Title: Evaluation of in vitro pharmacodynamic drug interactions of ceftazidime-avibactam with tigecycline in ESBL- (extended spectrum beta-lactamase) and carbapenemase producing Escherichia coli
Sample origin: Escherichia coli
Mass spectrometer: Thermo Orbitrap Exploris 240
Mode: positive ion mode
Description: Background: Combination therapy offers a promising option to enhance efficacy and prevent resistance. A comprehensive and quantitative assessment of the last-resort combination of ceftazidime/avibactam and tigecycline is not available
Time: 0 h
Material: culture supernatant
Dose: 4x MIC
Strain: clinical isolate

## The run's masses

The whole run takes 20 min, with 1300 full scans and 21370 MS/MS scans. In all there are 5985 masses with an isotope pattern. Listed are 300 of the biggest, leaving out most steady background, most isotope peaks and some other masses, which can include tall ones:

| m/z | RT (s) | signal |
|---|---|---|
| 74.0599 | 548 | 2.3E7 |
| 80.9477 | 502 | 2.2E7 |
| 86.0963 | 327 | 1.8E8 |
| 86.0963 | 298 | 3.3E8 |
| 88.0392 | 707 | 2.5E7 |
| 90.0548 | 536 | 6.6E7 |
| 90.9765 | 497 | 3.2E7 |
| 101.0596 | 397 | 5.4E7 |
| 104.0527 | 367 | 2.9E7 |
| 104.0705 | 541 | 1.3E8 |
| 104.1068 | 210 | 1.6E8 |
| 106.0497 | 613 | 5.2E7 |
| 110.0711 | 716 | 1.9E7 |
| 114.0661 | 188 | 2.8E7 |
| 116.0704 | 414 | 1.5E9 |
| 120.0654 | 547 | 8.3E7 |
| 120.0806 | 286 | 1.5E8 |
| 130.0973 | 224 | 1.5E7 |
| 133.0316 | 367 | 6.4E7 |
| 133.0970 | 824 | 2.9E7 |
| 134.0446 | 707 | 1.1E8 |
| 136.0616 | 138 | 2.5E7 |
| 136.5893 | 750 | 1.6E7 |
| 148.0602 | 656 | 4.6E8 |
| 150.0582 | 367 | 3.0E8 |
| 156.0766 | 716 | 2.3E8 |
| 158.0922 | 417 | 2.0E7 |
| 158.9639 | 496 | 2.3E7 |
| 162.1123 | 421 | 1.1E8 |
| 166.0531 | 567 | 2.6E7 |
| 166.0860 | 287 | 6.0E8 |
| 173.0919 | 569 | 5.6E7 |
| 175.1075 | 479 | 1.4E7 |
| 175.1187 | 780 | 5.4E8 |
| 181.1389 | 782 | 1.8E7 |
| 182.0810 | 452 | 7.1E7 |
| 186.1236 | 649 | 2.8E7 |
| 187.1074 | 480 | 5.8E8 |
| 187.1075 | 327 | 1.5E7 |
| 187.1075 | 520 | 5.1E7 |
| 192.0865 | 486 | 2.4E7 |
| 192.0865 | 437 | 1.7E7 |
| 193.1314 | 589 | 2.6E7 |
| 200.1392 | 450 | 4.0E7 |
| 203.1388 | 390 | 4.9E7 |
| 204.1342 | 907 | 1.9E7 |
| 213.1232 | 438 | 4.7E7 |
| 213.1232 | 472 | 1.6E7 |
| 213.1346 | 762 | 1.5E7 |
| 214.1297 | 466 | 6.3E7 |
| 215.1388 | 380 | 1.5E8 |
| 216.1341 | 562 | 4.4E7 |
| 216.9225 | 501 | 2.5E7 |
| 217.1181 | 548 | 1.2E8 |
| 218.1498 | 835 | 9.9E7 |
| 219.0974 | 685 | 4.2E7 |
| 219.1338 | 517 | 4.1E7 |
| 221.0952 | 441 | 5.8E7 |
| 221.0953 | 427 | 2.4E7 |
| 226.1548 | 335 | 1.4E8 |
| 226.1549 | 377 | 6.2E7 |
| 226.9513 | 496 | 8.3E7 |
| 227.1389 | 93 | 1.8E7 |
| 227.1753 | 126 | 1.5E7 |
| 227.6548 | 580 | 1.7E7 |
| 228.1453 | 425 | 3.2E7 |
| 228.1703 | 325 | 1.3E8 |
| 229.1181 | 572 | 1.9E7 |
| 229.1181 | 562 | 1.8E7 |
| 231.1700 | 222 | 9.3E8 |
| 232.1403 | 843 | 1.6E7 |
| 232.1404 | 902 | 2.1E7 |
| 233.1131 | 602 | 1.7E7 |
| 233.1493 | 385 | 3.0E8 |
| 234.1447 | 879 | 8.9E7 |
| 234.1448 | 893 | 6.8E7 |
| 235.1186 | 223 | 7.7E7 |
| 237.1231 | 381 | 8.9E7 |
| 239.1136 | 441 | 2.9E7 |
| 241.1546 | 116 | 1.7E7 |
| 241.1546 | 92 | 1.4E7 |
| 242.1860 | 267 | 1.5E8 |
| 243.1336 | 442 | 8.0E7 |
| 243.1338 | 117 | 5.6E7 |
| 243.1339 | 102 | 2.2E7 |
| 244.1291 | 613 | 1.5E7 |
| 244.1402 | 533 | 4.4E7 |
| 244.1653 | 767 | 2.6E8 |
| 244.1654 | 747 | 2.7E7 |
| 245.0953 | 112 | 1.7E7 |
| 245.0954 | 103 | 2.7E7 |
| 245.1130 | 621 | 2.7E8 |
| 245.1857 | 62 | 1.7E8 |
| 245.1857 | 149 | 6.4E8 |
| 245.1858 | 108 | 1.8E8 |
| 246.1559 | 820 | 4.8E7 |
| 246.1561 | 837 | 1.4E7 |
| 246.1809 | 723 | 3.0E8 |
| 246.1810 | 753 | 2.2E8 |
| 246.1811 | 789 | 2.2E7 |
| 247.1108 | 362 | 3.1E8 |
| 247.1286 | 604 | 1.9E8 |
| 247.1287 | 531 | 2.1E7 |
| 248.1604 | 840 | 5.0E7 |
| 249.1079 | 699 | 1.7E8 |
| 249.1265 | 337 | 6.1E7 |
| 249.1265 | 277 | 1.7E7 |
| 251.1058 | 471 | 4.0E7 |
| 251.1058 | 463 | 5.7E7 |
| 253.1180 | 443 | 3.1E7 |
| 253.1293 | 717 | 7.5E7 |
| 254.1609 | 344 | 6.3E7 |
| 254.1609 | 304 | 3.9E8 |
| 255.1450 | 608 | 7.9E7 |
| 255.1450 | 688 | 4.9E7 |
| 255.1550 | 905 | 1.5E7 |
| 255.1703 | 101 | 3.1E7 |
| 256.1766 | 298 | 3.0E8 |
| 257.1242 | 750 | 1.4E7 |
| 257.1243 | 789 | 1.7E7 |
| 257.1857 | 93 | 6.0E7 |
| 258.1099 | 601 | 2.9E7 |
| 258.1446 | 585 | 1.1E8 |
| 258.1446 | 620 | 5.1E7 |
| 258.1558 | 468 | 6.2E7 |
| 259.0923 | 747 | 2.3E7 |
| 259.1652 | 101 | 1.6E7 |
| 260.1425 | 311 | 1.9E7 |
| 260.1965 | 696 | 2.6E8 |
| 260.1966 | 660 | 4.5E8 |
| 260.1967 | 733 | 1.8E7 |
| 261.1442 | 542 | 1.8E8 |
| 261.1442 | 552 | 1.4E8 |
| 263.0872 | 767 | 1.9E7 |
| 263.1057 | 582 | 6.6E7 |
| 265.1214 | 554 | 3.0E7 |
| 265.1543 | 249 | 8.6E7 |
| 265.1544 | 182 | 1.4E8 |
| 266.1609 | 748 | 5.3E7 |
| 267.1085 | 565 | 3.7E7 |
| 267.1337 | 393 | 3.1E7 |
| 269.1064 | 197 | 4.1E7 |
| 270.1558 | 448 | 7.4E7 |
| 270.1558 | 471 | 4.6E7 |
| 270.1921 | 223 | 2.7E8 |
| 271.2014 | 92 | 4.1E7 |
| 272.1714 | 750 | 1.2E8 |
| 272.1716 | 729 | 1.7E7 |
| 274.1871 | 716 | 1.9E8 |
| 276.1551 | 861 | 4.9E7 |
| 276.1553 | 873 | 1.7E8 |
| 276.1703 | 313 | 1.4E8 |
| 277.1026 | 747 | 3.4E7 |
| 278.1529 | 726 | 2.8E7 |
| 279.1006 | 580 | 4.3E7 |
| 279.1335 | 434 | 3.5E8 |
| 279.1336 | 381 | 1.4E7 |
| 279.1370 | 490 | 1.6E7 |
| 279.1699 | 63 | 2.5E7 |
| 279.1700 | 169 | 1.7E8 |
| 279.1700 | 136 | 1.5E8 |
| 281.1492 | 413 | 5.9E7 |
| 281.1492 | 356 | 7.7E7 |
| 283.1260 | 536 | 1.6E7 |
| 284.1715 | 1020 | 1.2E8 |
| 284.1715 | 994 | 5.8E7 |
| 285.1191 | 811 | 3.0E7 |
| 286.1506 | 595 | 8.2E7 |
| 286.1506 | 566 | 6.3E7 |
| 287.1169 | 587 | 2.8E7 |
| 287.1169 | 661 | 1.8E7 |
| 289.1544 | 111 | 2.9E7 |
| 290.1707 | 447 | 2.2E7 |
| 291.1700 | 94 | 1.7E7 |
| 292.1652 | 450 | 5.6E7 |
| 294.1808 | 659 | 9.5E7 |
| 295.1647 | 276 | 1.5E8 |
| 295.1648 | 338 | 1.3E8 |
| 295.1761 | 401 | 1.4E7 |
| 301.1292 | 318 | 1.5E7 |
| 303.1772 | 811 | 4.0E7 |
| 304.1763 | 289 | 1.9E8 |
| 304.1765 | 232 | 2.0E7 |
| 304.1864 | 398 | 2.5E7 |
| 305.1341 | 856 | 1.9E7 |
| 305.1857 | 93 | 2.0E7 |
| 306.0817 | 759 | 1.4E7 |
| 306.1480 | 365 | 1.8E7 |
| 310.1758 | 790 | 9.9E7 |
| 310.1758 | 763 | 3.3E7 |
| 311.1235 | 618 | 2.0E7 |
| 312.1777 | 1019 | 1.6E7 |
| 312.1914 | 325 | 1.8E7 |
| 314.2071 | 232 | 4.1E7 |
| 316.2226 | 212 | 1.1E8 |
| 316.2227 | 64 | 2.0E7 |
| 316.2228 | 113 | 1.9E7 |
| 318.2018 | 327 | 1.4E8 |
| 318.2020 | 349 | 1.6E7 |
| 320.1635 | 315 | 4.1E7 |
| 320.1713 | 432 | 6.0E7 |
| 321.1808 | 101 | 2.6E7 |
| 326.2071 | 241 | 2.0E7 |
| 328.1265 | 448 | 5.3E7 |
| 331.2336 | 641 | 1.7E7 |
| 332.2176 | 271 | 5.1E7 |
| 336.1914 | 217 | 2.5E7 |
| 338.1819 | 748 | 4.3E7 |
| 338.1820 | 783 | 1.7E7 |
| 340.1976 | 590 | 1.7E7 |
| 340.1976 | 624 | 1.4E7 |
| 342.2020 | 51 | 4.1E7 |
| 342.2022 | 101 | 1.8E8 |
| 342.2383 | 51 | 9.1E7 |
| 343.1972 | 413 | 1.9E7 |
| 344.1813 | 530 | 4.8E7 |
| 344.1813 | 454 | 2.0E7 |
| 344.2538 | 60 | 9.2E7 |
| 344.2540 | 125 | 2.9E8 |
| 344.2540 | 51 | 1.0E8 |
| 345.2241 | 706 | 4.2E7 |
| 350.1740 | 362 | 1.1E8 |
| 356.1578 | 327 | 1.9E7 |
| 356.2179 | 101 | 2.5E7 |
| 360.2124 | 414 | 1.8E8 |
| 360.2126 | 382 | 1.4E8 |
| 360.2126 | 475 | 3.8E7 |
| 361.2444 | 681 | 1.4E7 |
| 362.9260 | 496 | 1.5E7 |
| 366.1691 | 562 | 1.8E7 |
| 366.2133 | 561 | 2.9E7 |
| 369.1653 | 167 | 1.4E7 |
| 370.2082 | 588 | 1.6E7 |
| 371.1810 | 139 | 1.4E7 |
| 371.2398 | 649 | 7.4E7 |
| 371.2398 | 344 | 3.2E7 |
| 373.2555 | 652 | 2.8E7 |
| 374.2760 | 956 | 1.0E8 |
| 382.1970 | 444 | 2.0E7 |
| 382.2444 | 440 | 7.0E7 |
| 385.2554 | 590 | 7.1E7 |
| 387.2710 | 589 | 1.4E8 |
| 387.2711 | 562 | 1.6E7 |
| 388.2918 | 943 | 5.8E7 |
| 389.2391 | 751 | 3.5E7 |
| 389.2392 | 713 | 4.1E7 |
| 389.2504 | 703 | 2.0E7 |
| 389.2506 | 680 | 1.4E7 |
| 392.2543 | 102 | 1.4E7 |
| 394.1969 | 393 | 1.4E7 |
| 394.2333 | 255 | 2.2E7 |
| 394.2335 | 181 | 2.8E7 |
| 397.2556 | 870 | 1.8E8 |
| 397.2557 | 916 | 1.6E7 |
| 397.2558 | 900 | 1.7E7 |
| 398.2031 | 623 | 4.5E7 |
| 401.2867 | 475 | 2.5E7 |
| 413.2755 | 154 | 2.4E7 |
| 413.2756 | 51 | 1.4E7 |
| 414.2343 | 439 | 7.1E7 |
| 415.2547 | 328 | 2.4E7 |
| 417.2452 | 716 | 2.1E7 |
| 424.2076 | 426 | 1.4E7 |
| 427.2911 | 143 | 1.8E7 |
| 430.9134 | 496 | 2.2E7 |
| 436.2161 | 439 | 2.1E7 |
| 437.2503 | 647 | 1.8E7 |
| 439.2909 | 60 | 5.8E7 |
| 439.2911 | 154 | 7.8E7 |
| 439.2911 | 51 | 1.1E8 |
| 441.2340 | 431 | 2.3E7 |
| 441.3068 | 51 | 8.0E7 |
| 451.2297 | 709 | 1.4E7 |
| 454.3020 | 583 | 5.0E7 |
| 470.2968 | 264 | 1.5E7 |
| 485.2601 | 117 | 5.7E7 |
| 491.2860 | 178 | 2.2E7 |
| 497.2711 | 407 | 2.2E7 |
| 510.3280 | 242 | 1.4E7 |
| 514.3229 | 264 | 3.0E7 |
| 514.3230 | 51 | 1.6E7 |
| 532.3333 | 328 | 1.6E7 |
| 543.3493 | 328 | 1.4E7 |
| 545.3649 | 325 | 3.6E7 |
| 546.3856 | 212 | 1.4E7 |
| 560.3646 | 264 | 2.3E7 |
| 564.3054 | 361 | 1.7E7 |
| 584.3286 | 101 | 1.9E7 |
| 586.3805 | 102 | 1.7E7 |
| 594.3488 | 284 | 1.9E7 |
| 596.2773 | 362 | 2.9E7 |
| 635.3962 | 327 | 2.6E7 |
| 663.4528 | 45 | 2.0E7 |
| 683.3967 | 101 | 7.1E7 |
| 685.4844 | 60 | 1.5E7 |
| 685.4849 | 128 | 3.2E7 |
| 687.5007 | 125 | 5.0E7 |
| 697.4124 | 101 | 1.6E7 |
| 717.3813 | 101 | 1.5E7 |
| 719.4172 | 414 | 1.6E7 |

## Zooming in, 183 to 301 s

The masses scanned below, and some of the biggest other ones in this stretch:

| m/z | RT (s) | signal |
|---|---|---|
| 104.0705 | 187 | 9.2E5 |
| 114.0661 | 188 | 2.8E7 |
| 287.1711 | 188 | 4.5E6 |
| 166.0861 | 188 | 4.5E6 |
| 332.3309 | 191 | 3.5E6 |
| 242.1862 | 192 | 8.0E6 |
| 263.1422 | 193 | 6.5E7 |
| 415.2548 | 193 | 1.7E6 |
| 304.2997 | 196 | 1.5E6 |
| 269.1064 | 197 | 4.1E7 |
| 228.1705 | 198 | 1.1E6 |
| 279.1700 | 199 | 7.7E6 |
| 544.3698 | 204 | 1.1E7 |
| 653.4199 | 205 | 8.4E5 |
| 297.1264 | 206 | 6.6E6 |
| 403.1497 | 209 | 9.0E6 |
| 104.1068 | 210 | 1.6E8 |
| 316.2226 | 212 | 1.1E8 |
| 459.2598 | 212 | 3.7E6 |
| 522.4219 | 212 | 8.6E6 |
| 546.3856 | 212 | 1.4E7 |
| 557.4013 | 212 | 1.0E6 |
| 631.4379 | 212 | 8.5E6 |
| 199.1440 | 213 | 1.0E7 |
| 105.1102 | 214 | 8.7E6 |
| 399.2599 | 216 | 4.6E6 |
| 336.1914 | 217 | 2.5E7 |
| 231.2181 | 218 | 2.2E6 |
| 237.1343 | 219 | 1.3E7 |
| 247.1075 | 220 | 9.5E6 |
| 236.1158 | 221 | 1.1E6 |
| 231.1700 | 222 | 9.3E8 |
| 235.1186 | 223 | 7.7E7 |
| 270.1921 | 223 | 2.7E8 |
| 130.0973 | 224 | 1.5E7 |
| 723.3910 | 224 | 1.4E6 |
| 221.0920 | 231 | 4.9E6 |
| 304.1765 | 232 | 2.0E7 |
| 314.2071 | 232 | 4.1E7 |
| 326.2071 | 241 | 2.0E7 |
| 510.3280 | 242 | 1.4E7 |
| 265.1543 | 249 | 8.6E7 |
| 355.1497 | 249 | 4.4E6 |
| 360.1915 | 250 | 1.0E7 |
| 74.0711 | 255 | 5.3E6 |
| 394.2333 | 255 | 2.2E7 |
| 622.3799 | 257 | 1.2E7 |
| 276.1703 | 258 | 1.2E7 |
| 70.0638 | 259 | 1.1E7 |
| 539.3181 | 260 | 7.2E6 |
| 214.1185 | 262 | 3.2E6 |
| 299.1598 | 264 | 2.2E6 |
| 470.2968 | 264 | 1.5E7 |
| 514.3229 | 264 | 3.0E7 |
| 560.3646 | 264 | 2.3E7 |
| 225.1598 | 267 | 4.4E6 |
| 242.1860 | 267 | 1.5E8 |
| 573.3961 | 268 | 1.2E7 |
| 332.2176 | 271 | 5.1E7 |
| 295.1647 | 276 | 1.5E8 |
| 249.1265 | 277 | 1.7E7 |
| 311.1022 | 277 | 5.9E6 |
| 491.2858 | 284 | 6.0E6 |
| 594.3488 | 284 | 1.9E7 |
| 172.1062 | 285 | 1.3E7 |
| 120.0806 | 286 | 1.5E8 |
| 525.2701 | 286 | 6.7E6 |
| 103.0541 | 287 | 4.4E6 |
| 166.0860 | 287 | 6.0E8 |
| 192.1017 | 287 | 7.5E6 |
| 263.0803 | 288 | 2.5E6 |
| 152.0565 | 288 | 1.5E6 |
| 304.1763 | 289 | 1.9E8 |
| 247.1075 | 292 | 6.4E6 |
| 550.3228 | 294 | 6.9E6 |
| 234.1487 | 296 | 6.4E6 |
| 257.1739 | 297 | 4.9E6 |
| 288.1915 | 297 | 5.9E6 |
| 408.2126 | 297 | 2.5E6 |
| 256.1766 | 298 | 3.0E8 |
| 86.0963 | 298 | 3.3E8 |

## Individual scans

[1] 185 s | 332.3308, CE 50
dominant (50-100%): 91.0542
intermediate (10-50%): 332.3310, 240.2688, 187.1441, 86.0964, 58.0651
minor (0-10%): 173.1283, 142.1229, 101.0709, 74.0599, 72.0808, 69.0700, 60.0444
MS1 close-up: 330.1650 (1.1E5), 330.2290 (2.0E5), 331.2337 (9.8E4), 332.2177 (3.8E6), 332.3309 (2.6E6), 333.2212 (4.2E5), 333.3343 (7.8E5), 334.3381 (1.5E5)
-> Benzyl-dimethyl-tetradecylammonium, CCCCCCCCCCCCCC[N+](C)(C)Cc1ccccc1 or a close isomer (C23H42N, [M]+). Likely class: Benzene and substituted derivatives.
Peak formulas, by exact mass:
- 58.0651: C3H8N+
- 72.0808: C4H10N+
- 86.0964: C5H12N+
- 91.0542: C7H7+
- 240.2688: C16H34N+
- 332.3310: C23H42N+ (precursor)

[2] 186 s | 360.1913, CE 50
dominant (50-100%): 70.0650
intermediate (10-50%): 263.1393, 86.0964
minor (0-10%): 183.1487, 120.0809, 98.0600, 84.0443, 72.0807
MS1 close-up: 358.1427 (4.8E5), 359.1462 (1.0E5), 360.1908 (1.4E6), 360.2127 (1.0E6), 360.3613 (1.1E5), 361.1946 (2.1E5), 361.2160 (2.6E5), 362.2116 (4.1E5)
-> The ion is C19H26N3O4+. Likely class: Polypeptides.
Peak formulas, by exact mass:
- 70.0650: C4H8N+
- 72.0807: C4H10N+
- 86.0964: C5H12N+
- 263.1393: C14H19N2O3+

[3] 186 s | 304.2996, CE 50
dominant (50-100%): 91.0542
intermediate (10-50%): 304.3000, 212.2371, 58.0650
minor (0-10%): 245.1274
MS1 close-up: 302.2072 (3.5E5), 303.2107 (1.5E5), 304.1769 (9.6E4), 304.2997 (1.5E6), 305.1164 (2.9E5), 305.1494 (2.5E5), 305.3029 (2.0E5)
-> The ion is C21H38N+.
Peak formulas, by exact mass:
- 58.0650: C3H8N+
- 91.0542: C7H7+
- 212.2371: C14H30N+
- 304.3000: C21H38N+ (precursor)

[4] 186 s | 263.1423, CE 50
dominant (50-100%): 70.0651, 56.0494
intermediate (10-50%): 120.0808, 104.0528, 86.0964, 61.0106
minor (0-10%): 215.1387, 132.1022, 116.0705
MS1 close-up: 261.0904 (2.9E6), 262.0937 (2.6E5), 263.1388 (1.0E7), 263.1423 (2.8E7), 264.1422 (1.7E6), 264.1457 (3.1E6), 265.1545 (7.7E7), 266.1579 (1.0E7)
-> The ion is C11H23N2O3S+. Likely class: Carboxylic acids and derivatives.
Peak formulas, by exact mass:
- 56.0494: C3H6N+
- 61.0106: C2H5S+
- 70.0651: C4H8N+
- 86.0964: C5H12N+
- 104.0528: C4H10NS+
- 116.0705: C5H10NO2+
- 120.0808: C8H10N+

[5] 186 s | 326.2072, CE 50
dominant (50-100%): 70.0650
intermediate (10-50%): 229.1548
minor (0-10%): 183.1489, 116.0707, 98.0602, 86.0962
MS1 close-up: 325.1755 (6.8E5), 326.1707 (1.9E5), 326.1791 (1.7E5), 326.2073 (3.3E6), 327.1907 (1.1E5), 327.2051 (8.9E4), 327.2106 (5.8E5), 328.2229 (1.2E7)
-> C16H28N3O4+; most likely C16H27N3O4 as [M+H]+. No structure assigned.
Possible structures for C16H27N3O4 [M+H]+ (probability):
- Pro-Ile-Pro, CCC(C)C(NC(=O)C1CCCN1)C(=O)N1CCCC1C(=O)O, p=16%
- Ile-Pro-Pro, CCC(C)C(N)C(=O)N1CCCC1C(=O)N1CCCC1C(=O)O, p=8%
- Pro-Leu-Pro, CC(C)CC(NC(=O)C1CCCN1)C(=O)N1CCCC1C(=O)O, p=7%
- something else, p=69%
Peak formulas, by exact mass:
- 70.0650: C4H8N+
- 86.0962: C5H12N+
- 183.1489: C10H19N2O+
- 229.1548: C11H21N2O3+

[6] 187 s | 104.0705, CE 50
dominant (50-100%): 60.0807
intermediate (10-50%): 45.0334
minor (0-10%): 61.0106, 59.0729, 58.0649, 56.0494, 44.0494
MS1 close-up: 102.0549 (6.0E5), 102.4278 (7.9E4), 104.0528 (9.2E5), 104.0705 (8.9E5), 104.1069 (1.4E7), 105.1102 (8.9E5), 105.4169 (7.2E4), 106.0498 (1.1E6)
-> C4H10NO2+; most likely C4H9NO2 as [M+H]+. No structure assigned.
Possible structures (probability):
- 3-aminoisobutanoic acid, CC(CN)C(=O)O as [M+H]+, p=10%
- carboxy(trimethyl)azanium, C[N+](C)(C)C(=O)O as [M]+, p=6%
- gamma-Aminobutyric acid, NCCCC(=O)O as [M+H]+, p=4%
- something else, p=80%
Peak formulas, by exact mass:
- 45.0334: C2H5O+
- 56.0494: C3H6N+
- 58.0649: C3H8N+
- 60.0807: C3H10N+

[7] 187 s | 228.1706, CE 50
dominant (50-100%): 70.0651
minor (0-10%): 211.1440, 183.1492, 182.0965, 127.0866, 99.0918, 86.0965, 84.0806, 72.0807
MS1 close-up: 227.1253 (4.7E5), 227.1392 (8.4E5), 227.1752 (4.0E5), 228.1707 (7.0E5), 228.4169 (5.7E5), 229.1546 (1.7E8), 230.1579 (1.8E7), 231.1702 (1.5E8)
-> The ion is C11H22N3O2+.
Possible structures for C11H21N3O2 [M+H]+ (probability):
- CC(C)CC1NC(=O)C(CCCN)NC1=O (in silico), p=7%
- 3-(4-aminobutyl)-6-propan-2-ylpiperazine-2,5-dione, CC(C)C1NC(=O)C(CCCCN)NC1=O (in silico), p=4%
- something else, p=89%
Peak formulas, by exact mass:
- 70.0651: C4H8N+
- 72.0807: C4H10N+
- 84.0806: C5H10N+
- 86.0965: C5H12N+
- 99.0918: C5H11N2+
- 127.0866: C6H11N2O+
- 183.1492: C10H19N2O+
- 211.1440: C11H19N2O2+

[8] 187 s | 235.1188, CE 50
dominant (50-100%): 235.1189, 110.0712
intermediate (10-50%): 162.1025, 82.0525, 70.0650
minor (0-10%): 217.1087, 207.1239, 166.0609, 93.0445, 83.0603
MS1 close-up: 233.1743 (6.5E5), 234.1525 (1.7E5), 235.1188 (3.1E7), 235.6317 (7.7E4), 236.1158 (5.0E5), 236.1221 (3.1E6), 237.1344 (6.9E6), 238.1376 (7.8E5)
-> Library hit: Cyclo(his-pro); C11H14N4O2; [M+H]+; O=C1NC(Cc2cnc[nH]2)C(=O)N2CCCC12. Belongs to Organic acids and derivatives > Carboxylic acids and derivatives.
Peak formulas, by exact mass:
- 70.0650: C4H8N+
- 83.0603: C4H7N2+
- 93.0445: C5H5N2+
- 110.0712: C5H8N3+
- 162.1025: C9H12N3+
- 166.0609: C7H8N3O2+
- 207.1239: C10H15N4O+
- 217.1087: C11H13N4O+
- 235.1189: C11H15N4O2+ (precursor)

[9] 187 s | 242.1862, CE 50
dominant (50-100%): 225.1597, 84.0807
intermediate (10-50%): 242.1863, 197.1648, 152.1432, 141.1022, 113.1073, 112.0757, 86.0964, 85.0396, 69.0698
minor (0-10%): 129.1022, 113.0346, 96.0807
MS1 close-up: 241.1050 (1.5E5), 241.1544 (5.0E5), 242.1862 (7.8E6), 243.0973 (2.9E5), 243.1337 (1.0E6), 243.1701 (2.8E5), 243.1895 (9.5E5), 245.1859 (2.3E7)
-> C12H24N3O2+; most likely C12H23N3O2 as [M+H]+. No structure assigned.
Possible structures for C12H23N3O2 [M+H]+ (probability):
- 3-(4-aminobutyl)-6-(2-methylpropyl)piperazine-2,5-dione, CC(C)CC1NC(=O)C(CCCCN)NC1=O, p=34%
- 3-(4-aminobutyl)-6-[(2S)-butan-2-yl]piperazine-2,5-dione, CCC(C)C1NC(=O)C(CCCCN)NC1=O (in silico), p=12%
- something else, p=54%
Peak formulas, by exact mass:
- 69.0698: C5H9+
- 84.0807: C5H10N+
- 85.0396: C3H5N2O+
- 86.0964: C5H12N+
- 96.0807: C6H10N+
- 112.0757: C6H10NO+
- 113.0346: C4H5N2O2+
- 113.1073: C6H13N2+
- 129.1022: C6H13N2O+
- 141.1022: C7H13N2O+
- 152.1432: C10H18N+
- 197.1648: C11H21N2O+
- 225.1597: C12H21N2O2+
- 242.1863: C12H24N3O2+ (precursor)

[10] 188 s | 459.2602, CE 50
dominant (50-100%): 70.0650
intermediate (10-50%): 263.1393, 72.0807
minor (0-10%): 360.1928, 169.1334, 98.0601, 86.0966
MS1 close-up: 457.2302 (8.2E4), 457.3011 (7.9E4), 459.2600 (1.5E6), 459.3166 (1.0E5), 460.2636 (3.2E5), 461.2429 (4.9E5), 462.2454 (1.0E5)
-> C24H35N4O5+; most likely C24H34N4O5 as [M+H]+. No structure assigned. Likely class: Polypeptides.
Possible structures for C24H34N4O5 [M+H]+ (probability):
- CC(C)C(N)C(=O)N1CCCC1C(=O)N1CCCC1C(=O)NC(Cc1ccccc1)C(=O)O (in silico), p=22%
- something else, p=78%
Peak formulas, by exact mass:
- 70.0650: C4H8N+
- 72.0807: C4H10N+
- 86.0966: C5H12N+
- 98.0601: C5H8NO+
- 169.1334: C9H17N2O+
- 263.1393: C14H19N2O3+

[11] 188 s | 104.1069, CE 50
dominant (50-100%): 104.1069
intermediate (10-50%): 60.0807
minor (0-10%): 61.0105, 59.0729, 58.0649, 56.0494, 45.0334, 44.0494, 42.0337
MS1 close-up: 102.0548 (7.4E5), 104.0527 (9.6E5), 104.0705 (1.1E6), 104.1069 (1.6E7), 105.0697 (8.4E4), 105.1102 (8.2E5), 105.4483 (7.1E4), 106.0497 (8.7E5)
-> [M]+ of Choline (C5H14NO); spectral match. C(CO)[N+](C)(C)C.
Peak formulas, by exact mass:
- 44.0494: C2H6N+
- 45.0334: C2H5O+
- 58.0649: C3H8N+ dimethyliminium
- 60.0807: C3H10N+ protonated trimethylamine
- 104.1069: C5H14NO+ (precursor)

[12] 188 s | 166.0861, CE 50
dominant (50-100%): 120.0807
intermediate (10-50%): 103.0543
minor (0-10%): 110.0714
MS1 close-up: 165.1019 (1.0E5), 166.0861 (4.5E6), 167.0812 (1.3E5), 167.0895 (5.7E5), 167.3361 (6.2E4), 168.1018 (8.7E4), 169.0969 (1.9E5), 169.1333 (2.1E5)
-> C9H11NO2, seen as [M+H]+. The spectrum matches Phenylalanine, c1cccc(CC(N)C(=O)O)c1 (MSI level 2).
Peak formulas, by exact mass:
- 103.0543: C8H7+
- 120.0807: C8H10N+

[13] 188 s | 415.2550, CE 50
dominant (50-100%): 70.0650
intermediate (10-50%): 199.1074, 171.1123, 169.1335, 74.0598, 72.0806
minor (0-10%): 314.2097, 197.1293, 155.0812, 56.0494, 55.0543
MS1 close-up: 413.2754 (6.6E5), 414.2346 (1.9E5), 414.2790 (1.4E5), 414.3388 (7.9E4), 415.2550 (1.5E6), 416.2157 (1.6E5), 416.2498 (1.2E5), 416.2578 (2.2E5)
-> C19H35N4O6+; most likely C19H34N4O6 as [M+H]+. No structure assigned. Likely class: Polypeptides.
Possible structures for C19H34N4O6 [M+H]+ (probability):
- CC(C)C(NC(=O)C(NC(=O)C1CCCN1C(=O)C(N)C(C)O)C(C)C)C(=O)O (in silico), p=21%
- something else, p=79%
Peak formulas, by exact mass:
- 70.0650: C4H8N+
- 72.0806: C4H10N+
- 74.0598: C3H8NO+
- 169.1335: C9H17N2O+
- 171.1123: C8H15N2O2+
- 197.1293: C10H17N2O2+
- 199.1074: C9H15N2O3+

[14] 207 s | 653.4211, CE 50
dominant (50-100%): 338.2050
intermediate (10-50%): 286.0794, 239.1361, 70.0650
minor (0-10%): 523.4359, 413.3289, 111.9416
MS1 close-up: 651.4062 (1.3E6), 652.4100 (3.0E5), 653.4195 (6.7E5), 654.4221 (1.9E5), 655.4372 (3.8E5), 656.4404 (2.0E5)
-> The ion is C30H58N6NaO8+.
Peak formulas, by exact mass:
- 70.0650: C4H8N+
- 239.1361: C10H20N2NaO3+
- 338.2050: C15H29N3NaO4+

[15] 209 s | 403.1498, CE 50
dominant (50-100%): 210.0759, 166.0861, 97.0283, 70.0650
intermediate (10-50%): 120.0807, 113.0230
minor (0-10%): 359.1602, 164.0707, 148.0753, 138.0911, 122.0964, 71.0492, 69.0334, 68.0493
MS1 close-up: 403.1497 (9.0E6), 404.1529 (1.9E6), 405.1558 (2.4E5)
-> Best ion formula, uncertain: C20H23N2O7+. Likely class: Carboxylic acids and derivatives.
Peak formulas, by exact mass:
- 68.0493: C4H6N+
- 69.0334: C4H5O+
- 70.0650: C4H8N+
- 71.0492: C4H7O+
- 97.0283: C5H5O2+
- 113.0230: C5H5O3+
- 120.0807: C8H10N+
- 122.0964: C8H12N+
- 138.0911: C8H12NO+
- 148.0753: C9H10NO+
- 164.0707: C9H10NO2+
- 166.0861: C9H12NO2+
- 210.0759: C10H12NO4+
- 359.1602: C19H23N2O5+

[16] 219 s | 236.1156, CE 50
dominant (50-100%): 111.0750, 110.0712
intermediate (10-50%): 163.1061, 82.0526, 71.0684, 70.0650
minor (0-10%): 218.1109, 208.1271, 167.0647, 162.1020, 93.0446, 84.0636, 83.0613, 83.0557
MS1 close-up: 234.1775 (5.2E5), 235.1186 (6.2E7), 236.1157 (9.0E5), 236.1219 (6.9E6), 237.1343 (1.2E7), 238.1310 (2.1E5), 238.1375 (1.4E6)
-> Fragments with one fitting formula: 162.1020 C9H12N3+, 110.0712 C5H8N3+, 70.0650 C4H8N+. No confident formula. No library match. The spectrum may be mixed.

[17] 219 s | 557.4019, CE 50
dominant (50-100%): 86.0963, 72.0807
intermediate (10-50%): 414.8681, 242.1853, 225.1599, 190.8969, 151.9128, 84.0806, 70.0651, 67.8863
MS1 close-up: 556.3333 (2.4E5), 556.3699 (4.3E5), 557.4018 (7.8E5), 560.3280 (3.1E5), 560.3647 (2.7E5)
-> Fragments with one fitting formula: 86.0963 C5H12N+, 84.0806 C5H10N+, 72.0807 C4H10N+, 70.0651 C4H8N+. No confident formula. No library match.

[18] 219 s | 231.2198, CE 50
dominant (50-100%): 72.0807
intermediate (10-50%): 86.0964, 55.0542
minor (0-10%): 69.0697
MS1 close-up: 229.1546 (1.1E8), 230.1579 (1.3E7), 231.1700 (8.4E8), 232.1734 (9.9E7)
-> Fragments with one fitting formula: 86.0964 C5H12N+, 72.0807 C4H10N+. No confident formula. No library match. The spectrum may be mixed.

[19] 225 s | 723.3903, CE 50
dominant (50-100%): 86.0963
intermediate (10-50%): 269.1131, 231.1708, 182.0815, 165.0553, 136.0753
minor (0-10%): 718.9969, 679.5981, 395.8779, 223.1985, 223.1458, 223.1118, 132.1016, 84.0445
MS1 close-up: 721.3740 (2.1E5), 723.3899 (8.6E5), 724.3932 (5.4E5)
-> Fragments with one fitting formula: 136.0753 C8H10NO+, 132.1016 C6H14NO2+, 86.0963 C5H12N+, 84.0445 C4H6NO+. No confident formula. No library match.

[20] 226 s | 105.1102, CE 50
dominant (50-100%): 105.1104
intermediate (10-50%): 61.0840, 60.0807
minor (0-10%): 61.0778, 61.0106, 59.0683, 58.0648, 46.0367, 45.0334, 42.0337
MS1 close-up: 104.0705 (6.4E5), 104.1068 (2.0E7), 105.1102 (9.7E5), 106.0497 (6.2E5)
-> The ion is C5H14NO+. The selected precursor is its M+1 isotope peak.

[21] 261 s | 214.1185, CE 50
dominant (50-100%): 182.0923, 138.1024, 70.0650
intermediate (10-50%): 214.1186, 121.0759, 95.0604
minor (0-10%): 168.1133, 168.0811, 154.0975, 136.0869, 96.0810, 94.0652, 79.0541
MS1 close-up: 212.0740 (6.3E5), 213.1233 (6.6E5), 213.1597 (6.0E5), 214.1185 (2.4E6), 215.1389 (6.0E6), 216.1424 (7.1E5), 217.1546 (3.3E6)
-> C9H16N3O3+; most likely C9H15N3O3 as [M+H]+. No structure assigned.
Peak formulas, by exact mass:
- 70.0650: C4H8N+
- 94.0652: C6H8N+
- 95.0604: C5H7N2+
- 96.0810: C6H10N+
- 121.0759: C7H9N2+
- 136.0869: C7H10N3+
- 138.1024: C7H12N3+
- 168.1133: C8H14N3O+
- 182.0923: C8H12N3O2+
- 214.1186: C9H16N3O3+ (precursor)

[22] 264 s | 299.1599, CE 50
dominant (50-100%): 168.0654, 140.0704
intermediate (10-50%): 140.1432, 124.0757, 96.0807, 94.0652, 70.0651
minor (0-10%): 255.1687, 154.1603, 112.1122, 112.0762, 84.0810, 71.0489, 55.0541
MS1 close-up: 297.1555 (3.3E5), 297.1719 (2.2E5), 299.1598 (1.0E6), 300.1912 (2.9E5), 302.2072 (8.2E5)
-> C14H23N2O5+; most likely C14H22N2O5 as [M+H]+. No structure assigned.
Peak formulas, by exact mass:
- 55.0541: C4H7+
- 70.0651: C4H8N+
- 71.0489: C4H7O+
- 84.0810: C5H10N+
- 94.0652: C6H8N+
- 96.0807: C6H10N+
- 112.0762: C6H10NO+
- 112.1122: C7H14N+
- 124.0757: C7H10NO+
- 140.0704: C7H10NO2+
- 140.1432: C9H18N+
- 168.0654: C8H10NO3+

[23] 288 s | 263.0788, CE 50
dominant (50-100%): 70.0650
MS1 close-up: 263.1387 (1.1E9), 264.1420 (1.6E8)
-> The ion is C11H16KN2O3+. Another ion of the same compound would help confirm this.
Peak formulas, by exact mass:
- 70.0650: C4H8N+

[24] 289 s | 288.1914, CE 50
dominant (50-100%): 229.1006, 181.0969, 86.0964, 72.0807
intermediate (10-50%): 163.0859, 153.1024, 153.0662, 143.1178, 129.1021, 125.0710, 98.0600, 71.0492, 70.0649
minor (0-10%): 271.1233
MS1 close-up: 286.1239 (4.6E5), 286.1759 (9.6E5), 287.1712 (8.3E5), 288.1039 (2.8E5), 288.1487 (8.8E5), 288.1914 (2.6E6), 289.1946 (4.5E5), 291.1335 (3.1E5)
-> C13H26N3O4+; most likely C13H25N3O4 as [M+H]+. No structure assigned.
Possible structures for C13H25N3O4 [M+H]+ (probability):
- Gly-Val-Ile, CCC(C)C(NC(=O)C(NC(=O)CN)C(C)C)C(=O)O, p=8%
- Gly-Ile-Val, CCC(C)C(NC(=O)CN)C(=O)NC(C(=O)O)C(C)C, p=4%
- something else, p=88%
Peak formulas, by exact mass:
- 70.0649: C4H8N+
- 71.0492: C4H7O+
- 72.0807: C4H10N+
- 86.0964: C5H12N+
- 98.0600: C5H8NO+
- 125.0710: C6H9N2O+
- 129.1021: C6H13N2O+
- 143.1178: C7H15N2O+
- 153.0662: C7H9N2O2+
- 153.1024: C8H13N2O+

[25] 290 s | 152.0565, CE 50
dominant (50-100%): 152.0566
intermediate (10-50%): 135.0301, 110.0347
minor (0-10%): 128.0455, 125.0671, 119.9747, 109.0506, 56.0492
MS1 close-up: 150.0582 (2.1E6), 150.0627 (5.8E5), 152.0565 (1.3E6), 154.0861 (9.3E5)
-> The ion is C5H6N5O+. Likely class: Imidazopyrimidines.
Peak formulas, by exact mass:
- 56.0492: C3H6N+
- 109.0506: C4H5N4+
- 110.0347: C4H4N3O+
- 135.0301: C5H3N4O+
- 152.0566: C5H6N5O+ (precursor)

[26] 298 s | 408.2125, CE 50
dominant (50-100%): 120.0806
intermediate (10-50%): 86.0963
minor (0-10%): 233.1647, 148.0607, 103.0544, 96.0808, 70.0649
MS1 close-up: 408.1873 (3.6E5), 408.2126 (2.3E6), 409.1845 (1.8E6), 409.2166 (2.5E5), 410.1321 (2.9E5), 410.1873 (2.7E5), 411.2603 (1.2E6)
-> C20H30N3O6+; most likely C20H29N3O6 as [M+H]+. No structure assigned. Likely class: Polypeptides.
Possible structures for C20H29N3O6 [M+H]+ (probability):
- Leu-Phe-Glu, CC(C)CC(N)C(=O)NC(Cc1ccccc1)C(=O)NC(CCC(=O)O)C(=O)O, p=28%
- Ile-Phe-Glu, CCC(C)C(N)C(=O)NC(Cc1ccccc1)C(=O)NC(CCC(=O)O)C(=O)O, p=17%
- something else, p=55%
Peak formulas, by exact mass:
- 70.0649: C4H8N+
- 86.0963: C5H12N+
- 96.0808: C6H10N+
- 120.0806: C8H10N+
- 148.0607: C5H10NO4+
- 233.1647: C14H21N2O+

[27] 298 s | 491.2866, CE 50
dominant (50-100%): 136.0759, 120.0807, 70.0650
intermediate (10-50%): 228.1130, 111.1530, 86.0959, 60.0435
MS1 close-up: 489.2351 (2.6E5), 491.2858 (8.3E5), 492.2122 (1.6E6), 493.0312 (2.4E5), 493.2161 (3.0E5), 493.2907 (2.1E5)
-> Fragments with one fitting formula: 136.0759 C8H10NO+, 120.0807 C8H10N+, 86.0959 C5H12N+, 70.0650 C4H8N+. No confident formula. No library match.

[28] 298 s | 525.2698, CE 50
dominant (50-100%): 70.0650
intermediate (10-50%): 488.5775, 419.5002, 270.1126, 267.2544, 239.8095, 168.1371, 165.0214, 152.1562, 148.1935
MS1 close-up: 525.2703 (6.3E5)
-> Best ion formula, uncertain: C28H37N4O6+. A better scan would help confirm this.
Peak formulas, by exact mass:
- 70.0650: C4H8N+
- 270.1126: C16H16NO3+

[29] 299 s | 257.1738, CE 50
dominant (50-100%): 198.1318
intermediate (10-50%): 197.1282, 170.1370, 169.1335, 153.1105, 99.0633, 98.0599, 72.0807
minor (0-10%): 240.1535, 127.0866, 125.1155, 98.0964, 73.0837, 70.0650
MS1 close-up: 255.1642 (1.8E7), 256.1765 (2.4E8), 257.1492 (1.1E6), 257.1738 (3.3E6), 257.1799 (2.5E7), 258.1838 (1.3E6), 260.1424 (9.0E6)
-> Fragments with one fitting formula: 98.0964 C6H12N+, 72.0807 C4H10N+, 70.0650 C4H8N+. No confident formula. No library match. The spectrum may be mixed.

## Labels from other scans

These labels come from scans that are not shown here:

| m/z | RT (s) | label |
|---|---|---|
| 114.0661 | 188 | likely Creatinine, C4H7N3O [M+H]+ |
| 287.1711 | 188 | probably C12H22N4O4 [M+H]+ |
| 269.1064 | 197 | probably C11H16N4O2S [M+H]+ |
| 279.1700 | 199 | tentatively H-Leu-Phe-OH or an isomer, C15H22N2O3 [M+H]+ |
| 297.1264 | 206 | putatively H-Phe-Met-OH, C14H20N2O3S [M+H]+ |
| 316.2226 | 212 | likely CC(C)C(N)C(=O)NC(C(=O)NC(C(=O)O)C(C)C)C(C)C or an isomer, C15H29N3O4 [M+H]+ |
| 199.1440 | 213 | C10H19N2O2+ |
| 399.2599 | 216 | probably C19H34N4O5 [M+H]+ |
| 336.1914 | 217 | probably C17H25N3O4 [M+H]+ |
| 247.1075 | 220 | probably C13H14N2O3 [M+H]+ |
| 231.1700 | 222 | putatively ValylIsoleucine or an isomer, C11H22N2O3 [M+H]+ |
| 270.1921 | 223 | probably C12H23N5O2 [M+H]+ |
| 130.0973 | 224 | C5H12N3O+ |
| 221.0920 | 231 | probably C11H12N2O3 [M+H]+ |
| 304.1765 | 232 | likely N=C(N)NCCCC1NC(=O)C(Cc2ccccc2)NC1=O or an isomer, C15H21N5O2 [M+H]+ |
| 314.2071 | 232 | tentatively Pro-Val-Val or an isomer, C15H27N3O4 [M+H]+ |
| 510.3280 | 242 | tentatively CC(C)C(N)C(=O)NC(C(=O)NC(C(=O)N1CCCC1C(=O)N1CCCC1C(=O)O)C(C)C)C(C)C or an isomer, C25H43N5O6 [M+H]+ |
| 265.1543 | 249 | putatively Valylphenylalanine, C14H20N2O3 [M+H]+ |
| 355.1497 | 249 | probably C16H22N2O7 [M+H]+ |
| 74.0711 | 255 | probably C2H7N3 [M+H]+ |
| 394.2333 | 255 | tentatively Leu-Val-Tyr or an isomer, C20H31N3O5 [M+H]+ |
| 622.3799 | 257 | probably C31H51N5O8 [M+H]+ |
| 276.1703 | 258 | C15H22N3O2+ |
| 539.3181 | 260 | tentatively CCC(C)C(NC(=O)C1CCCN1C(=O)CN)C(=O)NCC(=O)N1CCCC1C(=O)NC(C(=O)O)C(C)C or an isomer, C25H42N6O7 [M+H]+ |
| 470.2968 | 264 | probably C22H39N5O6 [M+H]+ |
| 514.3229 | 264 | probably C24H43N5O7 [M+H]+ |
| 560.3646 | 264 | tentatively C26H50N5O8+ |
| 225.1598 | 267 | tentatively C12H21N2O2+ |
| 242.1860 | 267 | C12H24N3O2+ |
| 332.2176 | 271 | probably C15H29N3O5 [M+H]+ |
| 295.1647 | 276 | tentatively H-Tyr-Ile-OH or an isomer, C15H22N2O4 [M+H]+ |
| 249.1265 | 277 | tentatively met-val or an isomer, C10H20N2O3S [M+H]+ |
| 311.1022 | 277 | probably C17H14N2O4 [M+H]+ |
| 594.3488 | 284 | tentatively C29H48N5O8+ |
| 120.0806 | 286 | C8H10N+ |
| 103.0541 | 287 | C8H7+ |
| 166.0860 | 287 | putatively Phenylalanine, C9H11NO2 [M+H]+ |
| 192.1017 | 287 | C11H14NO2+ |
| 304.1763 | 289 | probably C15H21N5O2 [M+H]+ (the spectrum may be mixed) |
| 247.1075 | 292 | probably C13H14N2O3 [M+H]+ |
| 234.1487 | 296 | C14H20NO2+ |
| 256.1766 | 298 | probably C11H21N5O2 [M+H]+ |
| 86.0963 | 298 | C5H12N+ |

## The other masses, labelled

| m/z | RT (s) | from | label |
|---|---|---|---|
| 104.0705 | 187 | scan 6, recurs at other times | probably C4H9NO2 [M+H]+ (perhaps background, or a peak's tail) |
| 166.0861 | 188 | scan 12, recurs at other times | putatively Phenylalanine, C9H11NO2 [M+H]+ (perhaps background, or a peak's tail) |
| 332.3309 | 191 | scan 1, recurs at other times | Benzyl-dimethyl-tetradecylammonium or an isomer, C23H42N [M]+, usually a lab contaminant (perhaps background, or a peak's tail) |
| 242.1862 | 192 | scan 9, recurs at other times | probably C12H23N3O2 [M+H]+ (perhaps background, or a peak's tail) |
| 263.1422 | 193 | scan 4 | C11H23N2O3S+ |
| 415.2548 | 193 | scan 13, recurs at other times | probably C19H34N4O6 [M+H]+ (perhaps background, or a peak's tail) |
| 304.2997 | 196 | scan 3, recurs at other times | C21H38N+ (perhaps background, or a peak's tail) |
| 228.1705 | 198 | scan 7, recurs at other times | C11H22N3O2+ (perhaps background, or a peak's tail) |
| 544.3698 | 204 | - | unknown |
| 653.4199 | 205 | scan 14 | C30H58N6NaO8+ |
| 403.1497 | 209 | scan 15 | tentatively C20H23N2O7+ |
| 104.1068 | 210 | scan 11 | putatively Choline, C5H14NO [M]+ |
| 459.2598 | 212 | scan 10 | probably C24H34N4O5 [M+H]+ |
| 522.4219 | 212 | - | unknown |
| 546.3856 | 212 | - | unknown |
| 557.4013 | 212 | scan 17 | unknown |
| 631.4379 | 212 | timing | probably [2M+H]+ of the molecule that gives 316.2226 (likely CC(C)C(N)C(=O)NC(C(=O)NC(C(=O)O)C(C)C)C(C)C or an isomer) |
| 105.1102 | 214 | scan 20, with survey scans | probably an isotope peak of 104.1068 |
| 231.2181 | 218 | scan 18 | unknown |
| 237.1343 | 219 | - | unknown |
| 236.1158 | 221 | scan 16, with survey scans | probably an isotope peak of 235.1186 |
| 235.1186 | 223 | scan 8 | putatively Cyclo(his-pro), C11H14N4O2 [M+H]+ |
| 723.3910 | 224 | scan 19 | unknown |
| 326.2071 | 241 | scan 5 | probably C16H27N3O4 [M+H]+ |
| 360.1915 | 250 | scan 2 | C19H26N3O4+ |
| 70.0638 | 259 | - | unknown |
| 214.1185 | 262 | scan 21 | probably C9H15N3O3 [M+H]+ |
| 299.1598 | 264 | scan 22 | probably C14H22N2O5 [M+H]+ |
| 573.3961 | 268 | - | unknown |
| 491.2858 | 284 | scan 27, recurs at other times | unknown (perhaps background, or a peak's tail) |
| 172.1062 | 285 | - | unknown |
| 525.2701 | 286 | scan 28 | tentatively C28H37N4O6+ |
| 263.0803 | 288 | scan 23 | probably C11H16KN2O3+ |
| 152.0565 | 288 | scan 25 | C5H6N5O+ |
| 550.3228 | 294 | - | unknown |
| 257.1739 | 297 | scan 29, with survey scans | probably an isotope peak of 256.1766 |
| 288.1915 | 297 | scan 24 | probably C13H25N3O4 [M+H]+ |
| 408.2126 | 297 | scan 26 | probably C20H29N3O6 [M+H]+ |

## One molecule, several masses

- At 212 s, 2 masses probably come from one molecule, likely CC(C)C(N)C(=O)NC(C(=O)NC(C(=O)O)C(C)C)C(C)C or an isomer (C15H29N3O4): 316.2226 [M+H]+ and 631.4379 [2M+H]+.